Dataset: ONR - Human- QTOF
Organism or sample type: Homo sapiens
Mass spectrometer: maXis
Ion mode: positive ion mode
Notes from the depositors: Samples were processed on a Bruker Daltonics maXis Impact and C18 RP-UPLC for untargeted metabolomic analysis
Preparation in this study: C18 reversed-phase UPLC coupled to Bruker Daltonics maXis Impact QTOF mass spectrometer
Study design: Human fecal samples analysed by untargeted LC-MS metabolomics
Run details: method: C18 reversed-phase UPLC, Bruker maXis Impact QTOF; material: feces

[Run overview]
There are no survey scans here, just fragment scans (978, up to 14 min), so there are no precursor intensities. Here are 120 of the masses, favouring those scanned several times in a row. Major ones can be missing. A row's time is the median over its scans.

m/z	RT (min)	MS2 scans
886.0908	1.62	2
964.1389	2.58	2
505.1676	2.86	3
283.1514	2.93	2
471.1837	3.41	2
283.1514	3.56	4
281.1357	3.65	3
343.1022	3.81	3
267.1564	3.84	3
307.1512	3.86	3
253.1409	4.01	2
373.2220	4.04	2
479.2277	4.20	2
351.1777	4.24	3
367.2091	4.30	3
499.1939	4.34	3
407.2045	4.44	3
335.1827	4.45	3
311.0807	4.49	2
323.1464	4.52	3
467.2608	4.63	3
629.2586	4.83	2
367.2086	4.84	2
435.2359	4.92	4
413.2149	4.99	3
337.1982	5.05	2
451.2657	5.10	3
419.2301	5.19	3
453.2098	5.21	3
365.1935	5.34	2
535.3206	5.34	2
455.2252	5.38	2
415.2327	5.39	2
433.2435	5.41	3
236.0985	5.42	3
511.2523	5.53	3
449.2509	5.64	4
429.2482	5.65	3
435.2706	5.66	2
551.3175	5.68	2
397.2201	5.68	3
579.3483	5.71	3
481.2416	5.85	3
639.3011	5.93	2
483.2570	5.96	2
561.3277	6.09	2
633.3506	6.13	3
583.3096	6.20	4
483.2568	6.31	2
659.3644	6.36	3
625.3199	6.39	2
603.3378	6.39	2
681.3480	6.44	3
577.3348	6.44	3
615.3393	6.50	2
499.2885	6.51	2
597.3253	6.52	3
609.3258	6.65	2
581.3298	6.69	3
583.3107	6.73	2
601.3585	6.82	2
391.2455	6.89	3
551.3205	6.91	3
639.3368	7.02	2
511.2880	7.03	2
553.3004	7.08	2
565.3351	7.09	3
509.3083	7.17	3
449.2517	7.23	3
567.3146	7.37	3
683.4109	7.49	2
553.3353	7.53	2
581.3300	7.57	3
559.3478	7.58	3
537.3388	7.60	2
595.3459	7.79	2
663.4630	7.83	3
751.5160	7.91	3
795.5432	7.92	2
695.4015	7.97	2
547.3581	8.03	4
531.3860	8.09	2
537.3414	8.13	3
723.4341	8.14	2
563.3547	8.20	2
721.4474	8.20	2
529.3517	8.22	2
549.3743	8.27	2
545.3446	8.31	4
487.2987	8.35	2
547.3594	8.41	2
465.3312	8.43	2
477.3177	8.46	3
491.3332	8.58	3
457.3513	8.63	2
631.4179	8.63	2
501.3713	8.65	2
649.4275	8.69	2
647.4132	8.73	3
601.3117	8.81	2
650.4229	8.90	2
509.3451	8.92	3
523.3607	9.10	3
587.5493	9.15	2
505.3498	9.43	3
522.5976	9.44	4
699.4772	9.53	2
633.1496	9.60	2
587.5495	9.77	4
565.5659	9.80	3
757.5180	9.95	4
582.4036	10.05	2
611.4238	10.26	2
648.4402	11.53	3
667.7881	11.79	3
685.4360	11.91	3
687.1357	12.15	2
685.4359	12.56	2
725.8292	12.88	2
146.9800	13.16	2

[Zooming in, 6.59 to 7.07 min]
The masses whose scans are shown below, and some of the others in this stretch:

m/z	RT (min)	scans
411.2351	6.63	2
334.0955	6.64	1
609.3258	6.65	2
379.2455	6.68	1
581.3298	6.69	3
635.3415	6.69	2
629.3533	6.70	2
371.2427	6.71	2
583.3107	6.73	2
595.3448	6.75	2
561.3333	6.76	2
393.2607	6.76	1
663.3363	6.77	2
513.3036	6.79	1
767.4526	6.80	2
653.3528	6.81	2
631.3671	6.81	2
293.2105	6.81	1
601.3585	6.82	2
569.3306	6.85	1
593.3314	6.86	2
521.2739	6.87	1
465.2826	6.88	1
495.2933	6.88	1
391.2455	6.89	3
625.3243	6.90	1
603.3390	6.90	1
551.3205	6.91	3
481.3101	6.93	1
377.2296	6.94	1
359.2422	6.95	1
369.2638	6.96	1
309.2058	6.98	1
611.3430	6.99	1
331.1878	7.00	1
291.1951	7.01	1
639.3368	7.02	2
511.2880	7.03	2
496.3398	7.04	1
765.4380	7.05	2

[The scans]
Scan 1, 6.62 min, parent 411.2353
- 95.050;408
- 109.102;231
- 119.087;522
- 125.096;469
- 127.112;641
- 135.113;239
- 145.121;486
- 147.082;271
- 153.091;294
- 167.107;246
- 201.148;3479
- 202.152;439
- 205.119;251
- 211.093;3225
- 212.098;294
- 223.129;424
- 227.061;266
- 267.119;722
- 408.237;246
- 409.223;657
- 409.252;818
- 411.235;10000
Ion formula probably C20H36NaO7+.
Fragment ions: m/z 411.235 C20H36NaO7+ (precursor); m/z 267.119 C12H20NaO5+; m/z 211.093 C9H16NaO4+; m/z 205.119 C11H18NaO2+; m/z 201.148 C11H21O3+; m/z 167.107 C10H15O2+; m/z 153.091 C9H13O2+; m/z 145.121 C8H17O2+; m/z 127.112 C8H15O+; m/z 109.102 C8H13+; m/z 95.050 C6H7O+

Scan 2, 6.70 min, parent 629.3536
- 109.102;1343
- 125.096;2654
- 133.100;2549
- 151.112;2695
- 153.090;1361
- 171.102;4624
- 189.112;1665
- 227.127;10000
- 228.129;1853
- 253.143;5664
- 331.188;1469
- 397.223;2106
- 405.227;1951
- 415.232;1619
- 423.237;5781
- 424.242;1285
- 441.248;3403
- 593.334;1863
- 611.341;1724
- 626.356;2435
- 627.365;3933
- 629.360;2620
Formula candidates: C32H53O12+, score 0.57. Top candidate: [M+H]+ of C32H52O12. Assuming C32H53O12+: fragments: 611.341 C32H51O11+, 593.334 C32H49O10+, 441.248 C23H37O8+, 423.237 C23H35O7+, 415.232 C21H35O8+, 405.227 C23H33O6+, 397.223 C21H33O7+, 331.188 C20H27O4+, 253.143 C14H21O4+, 227.127 C12H19O4+, 189.112 C9H17O4+, 171.102 C9H15O3+, 153.090 C9H13O2+, 151.112 C10H15O+, 133.100 C10H13+, 109.102 C8H13+. Losses from the precursor: H2O to 611.341, 2 H2O to 593.334.

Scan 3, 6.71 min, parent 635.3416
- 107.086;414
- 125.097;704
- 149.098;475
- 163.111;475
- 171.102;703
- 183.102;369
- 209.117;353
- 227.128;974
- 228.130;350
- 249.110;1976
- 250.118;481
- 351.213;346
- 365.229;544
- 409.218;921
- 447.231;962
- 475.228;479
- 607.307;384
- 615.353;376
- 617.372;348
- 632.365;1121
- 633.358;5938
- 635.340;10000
By mass alone: 107.086 C8H11+.

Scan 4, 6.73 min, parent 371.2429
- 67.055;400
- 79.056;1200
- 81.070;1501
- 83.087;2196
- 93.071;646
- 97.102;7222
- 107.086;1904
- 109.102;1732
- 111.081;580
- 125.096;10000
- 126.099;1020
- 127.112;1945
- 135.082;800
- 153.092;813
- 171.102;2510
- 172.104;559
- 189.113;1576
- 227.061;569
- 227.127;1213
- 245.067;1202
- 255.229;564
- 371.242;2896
C20H35O6+; most likely C20H34O6 as [M+H]+. No structure assigned. A better scan would help confirm this. Confidence 0.76.
Fragment ions: m/z 371.242 C20H35O6+ (precursor); m/z 227.127 C12H19O4+; m/z 189.113 C9H17O4+; m/z 171.102 C9H15O3+; m/z 153.092 C9H13O2+; m/z 127.112 C8H15O+; m/z 111.081 C7H11O+; m/z 109.102 C8H13+; m/z 107.086 C8H11+; m/z 97.102 C7H13+; m/z 93.071 C7H9+; m/z 83.087 C6H11+; m/z 81.070 C6H9+; m/z 67.055 C5H7+

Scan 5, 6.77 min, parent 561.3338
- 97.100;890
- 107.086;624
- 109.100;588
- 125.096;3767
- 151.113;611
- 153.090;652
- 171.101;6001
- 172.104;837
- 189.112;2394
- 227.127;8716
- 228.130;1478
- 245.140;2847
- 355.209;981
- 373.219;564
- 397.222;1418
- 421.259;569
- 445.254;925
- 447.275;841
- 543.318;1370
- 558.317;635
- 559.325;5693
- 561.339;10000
By mass alone: 151.113 C10H15O+, 107.086 C8H11+, 97.100 C7H13+.

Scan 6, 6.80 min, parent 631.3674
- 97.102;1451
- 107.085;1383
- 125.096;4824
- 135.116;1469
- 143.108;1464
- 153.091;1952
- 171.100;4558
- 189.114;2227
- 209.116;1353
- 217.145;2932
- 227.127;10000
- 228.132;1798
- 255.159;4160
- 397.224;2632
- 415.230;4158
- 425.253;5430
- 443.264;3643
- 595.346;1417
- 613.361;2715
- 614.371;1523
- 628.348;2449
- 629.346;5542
C32H55O12+; most likely C32H54O12 as [M+H]+. No structure assigned. Confidence 0.90. Likely class: Glycerolipids.
Chance of each structure for C32H54O12 [M+H]+: CCOC(=O)CCCCCCCC(=O)OCC(COC(=O)CCCCCCCC(=O)O)OC(=O)CCCCCCCC(=O)O (in silico) (0.07); CCOC(=O)CCCCCCCC(=O)OC(COC(=O)CCCCCCCC(=O)O)COC(=O)CCCCCCCC(=O)O (in silico) (0.03); none of these (0.90)
Fragment ions: m/z 614.371 C32H54O11+•; m/z 613.361 C32H53O11+; m/z 595.346 C32H51O10+; m/z 443.264 C23H39O8+; m/z 425.253 C23H37O7+; m/z 415.230 C21H35O8+; m/z 397.224 C21H33O7+; m/z 255.159 C14H23O4+; m/z 227.127 C12H19O4+; m/z 217.145 C11H21O4+; m/z 209.116 C12H17O3+; m/z 171.100 C9H15O3+; m/z 153.091 C9H13O2+; m/z 135.116 C10H15+; m/z 107.085 C8H11+; m/z 97.102 C7H13+

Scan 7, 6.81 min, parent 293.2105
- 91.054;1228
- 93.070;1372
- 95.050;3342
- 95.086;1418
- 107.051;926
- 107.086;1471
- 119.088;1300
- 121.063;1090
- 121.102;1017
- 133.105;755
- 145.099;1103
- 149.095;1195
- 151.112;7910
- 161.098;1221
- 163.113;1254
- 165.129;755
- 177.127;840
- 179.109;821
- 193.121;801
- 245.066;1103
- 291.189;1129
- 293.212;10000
The ion is C18H29O3+. Confidence 1.00.
Fragment ions: m/z 293.212 C18H29O3+ (precursor); m/z 193.121 C12H17O2+; m/z 177.127 C12H17O+; m/z 165.129 C11H17O+; m/z 151.112 C10H15O+; m/z 149.095 C10H13O+; m/z 121.102 C9H13+; m/z 107.086 C8H11+; m/z 95.086 C7H11+; m/z 95.050 C6H7O+; m/z 93.070 C7H9+; m/z 91.054 C7H7+

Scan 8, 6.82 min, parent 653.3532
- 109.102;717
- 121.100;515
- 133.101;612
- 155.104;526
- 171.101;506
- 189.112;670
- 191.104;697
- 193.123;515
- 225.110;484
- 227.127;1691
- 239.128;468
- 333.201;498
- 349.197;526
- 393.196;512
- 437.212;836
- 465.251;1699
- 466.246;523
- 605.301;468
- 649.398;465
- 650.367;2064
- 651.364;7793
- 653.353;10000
Appears at about the same time as scan 6, and the two masses fit one molecule, C32H54O12, as [M+H]+ there and [M+Na]+ here. That would make the ion C32H54NaO12+.

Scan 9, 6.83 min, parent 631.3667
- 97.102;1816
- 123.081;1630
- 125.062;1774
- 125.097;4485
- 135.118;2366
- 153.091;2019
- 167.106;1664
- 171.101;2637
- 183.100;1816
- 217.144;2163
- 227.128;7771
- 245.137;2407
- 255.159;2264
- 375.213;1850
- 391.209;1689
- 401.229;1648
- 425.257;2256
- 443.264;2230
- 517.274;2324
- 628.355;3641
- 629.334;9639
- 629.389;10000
C32H55O12+; most likely C32H54O12 as [M+H]+. No structure assigned. Confidence 0.89. Likely class: Glycerolipids. A better scan would help confirm this.
Fragment ions: m/z 443.264 C23H39O8+; m/z 425.257 C23H37O7+; m/z 255.159 C14H23O4+; m/z 245.137 C12H21O5+; m/z 227.128 C12H19O4+; m/z 217.144 C11H21O4+; m/z 183.100 C10H15O3+; m/z 171.101 C9H15O3+; m/z 167.106 C10H15O2+; m/z 153.091 C9H13O2+; m/z 123.081 C8H11O+; m/z 97.102 C7H13+

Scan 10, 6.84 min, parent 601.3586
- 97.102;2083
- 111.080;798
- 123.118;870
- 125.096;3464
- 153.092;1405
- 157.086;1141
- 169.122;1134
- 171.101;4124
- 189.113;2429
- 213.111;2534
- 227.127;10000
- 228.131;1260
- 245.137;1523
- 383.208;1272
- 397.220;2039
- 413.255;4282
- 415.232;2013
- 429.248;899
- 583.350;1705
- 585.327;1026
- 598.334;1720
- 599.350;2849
Formula candidates: C31H53O11+, score 0.66. Top candidate: [M+H]+ of C31H52O11. Assuming C31H53O11+: assigned ions: 585.327 C30H49O11+, 583.350 C31H51O10+, 429.248 C22H37O8+, 415.232 C21H35O8+, 413.255 C22H37O7+, 397.220 C21H33O7+, 383.208 C20H31O7+, 245.137 C12H21O5+, 227.127 C12H19O4+, 213.111 C11H17O4+, 189.113 C9H17O4+, 171.101 C9H15O3+, 169.122 C10H17O2+, 157.086 C8H13O3+, 153.092 C9H13O2+, 123.118 C9H15+, 111.080 C7H11O+, 97.102 C7H13+. Losses from the precursor: H2O to 583.350.

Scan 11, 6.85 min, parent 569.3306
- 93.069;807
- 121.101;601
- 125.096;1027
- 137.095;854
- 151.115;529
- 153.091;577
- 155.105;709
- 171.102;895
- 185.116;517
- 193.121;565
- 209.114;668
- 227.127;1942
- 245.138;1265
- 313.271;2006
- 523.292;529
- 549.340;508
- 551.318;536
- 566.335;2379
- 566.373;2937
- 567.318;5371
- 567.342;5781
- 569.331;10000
By mass alone: 121.101 C9H13+.

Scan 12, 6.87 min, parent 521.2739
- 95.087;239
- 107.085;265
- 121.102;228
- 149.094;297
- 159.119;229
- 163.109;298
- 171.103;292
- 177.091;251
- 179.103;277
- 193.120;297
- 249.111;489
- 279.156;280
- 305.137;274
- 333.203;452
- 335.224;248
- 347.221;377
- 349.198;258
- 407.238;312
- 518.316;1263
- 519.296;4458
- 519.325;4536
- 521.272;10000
By mass alone: 121.102 C9H13+, 107.085 C8H11+, 95.087 C7H11+.

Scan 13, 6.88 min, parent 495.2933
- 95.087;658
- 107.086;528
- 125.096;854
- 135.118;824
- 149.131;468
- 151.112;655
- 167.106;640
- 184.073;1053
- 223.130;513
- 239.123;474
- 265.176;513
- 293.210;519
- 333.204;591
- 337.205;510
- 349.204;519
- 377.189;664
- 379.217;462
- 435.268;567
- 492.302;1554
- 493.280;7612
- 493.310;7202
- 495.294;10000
Ion formula probably C25H44NaO8+.

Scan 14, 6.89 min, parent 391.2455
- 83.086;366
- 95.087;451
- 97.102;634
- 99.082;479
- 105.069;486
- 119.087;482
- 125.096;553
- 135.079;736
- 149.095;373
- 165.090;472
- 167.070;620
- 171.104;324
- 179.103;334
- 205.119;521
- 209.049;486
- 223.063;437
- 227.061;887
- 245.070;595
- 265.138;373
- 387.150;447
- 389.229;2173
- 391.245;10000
Ion formula probably C21H36NaO5+. A better scan would help confirm this.

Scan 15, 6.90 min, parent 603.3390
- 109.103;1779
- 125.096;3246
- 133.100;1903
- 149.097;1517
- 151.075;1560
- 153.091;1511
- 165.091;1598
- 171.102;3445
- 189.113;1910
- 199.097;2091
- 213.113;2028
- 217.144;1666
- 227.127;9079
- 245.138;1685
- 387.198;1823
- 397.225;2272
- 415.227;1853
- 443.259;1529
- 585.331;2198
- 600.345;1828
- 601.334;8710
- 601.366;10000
Losses from the precursor: H2O to 585.331. By mass alone: 149.097 C10H13O+.

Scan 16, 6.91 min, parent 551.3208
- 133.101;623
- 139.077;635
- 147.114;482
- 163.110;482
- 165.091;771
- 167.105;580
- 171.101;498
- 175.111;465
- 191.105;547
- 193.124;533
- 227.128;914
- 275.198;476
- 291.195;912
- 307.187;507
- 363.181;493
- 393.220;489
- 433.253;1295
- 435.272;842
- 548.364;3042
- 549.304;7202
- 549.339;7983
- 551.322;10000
By mass alone: 139.077 C8H11O2+, 133.101 C10H13+.

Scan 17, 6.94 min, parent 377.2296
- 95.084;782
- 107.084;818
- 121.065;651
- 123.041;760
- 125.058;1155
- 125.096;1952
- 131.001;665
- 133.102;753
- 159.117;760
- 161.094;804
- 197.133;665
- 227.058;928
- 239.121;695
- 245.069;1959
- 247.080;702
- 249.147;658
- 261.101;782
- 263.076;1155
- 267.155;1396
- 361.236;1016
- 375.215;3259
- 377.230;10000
Ion formula probably C20H34NaO5+. The call may need more than this one scan.

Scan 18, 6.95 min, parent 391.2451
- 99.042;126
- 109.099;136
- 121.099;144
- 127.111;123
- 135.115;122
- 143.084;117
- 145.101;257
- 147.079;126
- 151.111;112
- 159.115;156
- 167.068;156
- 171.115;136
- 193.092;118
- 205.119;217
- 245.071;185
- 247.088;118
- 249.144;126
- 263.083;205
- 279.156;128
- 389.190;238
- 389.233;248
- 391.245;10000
Ion formula probably C21H36NaO5+. Confidence 0.59.
Fragment ions: m/z 391.245 C21H36NaO5+ (precursor); m/z 279.156 C14H24NaO4+; m/z 205.119 C11H18NaO2+; m/z 167.068 C7H12NaO3+; m/z 151.111 C10H15O+; m/z 147.079 C10H11O+; m/z 145.101 C11H13+; m/z 127.111 C8H15O+; m/z 99.042 C3H8NaO2+

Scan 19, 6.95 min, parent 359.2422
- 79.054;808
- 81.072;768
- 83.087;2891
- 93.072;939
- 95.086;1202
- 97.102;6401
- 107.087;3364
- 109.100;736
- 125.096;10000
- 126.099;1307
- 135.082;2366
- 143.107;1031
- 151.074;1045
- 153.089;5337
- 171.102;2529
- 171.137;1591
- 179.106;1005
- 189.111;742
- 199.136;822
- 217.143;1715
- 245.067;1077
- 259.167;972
C19H35O6+; most likely C19H34O6 as [M+H]+. No structure assigned. Confidence 0.93.
Chance of each structure for C19H34O6 [M+H]+: CCOC(=O)CCCCCCCC(=O)OCCCCCCCC(=O)O (in silico) (0.15); CCOC(=O)CCCCCCCOC(=O)CCCCCCCC(=O)O (in silico) (0.04); none of these (0.81)
Fragment ions: m/z 217.143 C11H21O4+; m/z 189.111 C9H17O4+; m/z 179.106 C11H15O2+; m/z 171.137 C10H19O2+; m/z 171.102 C9H15O3+; m/z 151.074 C9H11O2+; m/z 143.107 C8H15O2+; m/z 109.100 C8H13+; m/z 97.102 C7H13+; m/z 95.086 C7H11+; m/z 83.087 C6H11+; m/z 79.054 C6H7+

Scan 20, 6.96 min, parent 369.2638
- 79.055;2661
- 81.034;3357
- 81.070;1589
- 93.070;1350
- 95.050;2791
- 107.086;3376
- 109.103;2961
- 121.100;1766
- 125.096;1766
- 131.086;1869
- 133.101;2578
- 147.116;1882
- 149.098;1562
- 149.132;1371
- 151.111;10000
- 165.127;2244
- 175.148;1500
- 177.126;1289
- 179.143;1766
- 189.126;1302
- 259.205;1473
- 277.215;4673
Probably MG 18:3;O, C21H36O5, as [M+H]+. Confidence 0.71.
Fragment ions: m/z 277.215 C18H29O2+; m/z 259.205 C18H27O+; m/z 189.126 C13H17O+; m/z 179.143 C12H19O+; m/z 177.126 C12H17O+; m/z 175.148 C13H19+; m/z 165.127 C11H17O+; m/z 151.111 C10H15O+; m/z 149.132 C11H17+; m/z 147.116 C11H15+; m/z 133.101 C10H13+; m/z 131.086 C10H11+; m/z 107.086 C8H11+; m/z 95.050 C6H7O+; m/z 93.070 C7H9+; m/z 81.070 C6H9+; m/z 81.034 C5H5O+; m/z 79.055 C6H7+

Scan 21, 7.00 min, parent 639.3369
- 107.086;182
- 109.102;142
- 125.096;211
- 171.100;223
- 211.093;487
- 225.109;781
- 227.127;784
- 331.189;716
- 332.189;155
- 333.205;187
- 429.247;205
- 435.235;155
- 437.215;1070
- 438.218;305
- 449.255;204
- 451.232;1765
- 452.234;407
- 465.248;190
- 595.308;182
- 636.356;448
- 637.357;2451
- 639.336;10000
By mass alone: 109.102 C8H13+, 107.086 C8H11+.

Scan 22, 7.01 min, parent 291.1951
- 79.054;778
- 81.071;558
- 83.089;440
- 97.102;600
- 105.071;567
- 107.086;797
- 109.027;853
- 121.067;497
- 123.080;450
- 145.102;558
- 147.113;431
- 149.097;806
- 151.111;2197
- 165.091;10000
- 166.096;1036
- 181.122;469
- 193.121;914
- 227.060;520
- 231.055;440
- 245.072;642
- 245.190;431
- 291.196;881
The ion is C18H27O3+. Confidence 1.00.
Fragment ions: m/z 291.196 C18H27O3+ (precursor); m/z 245.190 C17H25O+; m/z 193.121 C12H17O2+; m/z 181.122 C11H17O2+; m/z 165.091 C10H13O2+; m/z 151.111 C10H15O+; m/z 149.097 C10H13O+; m/z 145.102 C11H13+; m/z 123.080 C8H11O+; m/z 107.086 C8H11+; m/z 105.071 C8H9+; m/z 97.102 C7H13+; m/z 79.054 C6H7+

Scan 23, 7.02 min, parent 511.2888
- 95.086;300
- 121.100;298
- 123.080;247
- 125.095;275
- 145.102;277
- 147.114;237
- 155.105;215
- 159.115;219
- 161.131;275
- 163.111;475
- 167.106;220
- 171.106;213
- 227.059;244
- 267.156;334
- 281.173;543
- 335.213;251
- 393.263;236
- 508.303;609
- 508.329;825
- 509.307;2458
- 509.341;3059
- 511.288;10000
By mass alone: 145.102 C11H13+, 95.086 C7H11+.

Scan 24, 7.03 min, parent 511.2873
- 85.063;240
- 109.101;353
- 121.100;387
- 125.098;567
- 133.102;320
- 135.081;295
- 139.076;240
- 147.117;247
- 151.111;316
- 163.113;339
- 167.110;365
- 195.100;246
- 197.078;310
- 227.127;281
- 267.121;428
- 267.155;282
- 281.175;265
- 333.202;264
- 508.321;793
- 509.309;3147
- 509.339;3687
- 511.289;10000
By mass alone: 163.113 C11H15O+, 147.117 C11H15+, 135.081 C9H11O+, 133.102 C10H13+, 109.101 C8H13+.

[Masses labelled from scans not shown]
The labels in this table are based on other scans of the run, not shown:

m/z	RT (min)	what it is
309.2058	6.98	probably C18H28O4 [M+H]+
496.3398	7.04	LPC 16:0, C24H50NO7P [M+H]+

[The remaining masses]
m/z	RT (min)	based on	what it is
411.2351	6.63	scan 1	tentatively C20H36NaO7+
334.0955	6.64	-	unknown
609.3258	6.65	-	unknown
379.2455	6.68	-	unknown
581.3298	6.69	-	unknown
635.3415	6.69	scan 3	unknown
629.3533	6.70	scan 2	unknown
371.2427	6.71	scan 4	probably C20H34O6 [M+H]+
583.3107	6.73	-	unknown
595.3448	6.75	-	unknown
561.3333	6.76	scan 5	unknown
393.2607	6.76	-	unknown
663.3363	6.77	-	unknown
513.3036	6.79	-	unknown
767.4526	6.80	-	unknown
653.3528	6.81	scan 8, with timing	probably [M+Na]+ of the molecule that gives 631.3671 (C32H54O12)
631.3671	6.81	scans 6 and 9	probably C32H54O12 [M+H]+
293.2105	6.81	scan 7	C18H29O3+
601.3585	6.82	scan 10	unknown
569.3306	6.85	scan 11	unknown
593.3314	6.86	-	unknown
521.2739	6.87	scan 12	unknown
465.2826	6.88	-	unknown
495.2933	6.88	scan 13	tentatively C25H44NaO8+
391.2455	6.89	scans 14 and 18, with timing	probably [M+Na]+ of the molecule that gives 369.2638 (likely MG 18:3;O)
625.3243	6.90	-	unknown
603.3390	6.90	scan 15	unknown
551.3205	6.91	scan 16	unknown
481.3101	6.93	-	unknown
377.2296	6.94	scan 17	tentatively C20H34NaO5+
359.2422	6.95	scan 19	probably C19H34O6 [M+H]+
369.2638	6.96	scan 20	likely MG 18:3;O, C21H36O5 [M+H]+
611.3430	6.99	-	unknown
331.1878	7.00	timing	probably [M+Na]+ of the molecule that gives 309.2058 (C18H28O4)
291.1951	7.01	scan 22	C18H27O3+
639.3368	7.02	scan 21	unknown
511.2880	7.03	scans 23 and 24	unknown
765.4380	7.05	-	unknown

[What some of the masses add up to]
- At 6.81 min, 2 masses probably come from one molecule, C32H54O12: 631.3671 [M+H]+ and 653.3528 [M+Na]+.
- At 6.96 min, 2 masses probably come from one molecule, likely MG 18:3;O (C21H36O5): 369.2638 [M+H]+ and 391.2455 [M+Na]+.
- At 6.98 min, 2 masses probably come from one molecule, C18H28O4: 309.2058 [M+H]+ and 331.1878 [M+Na]+.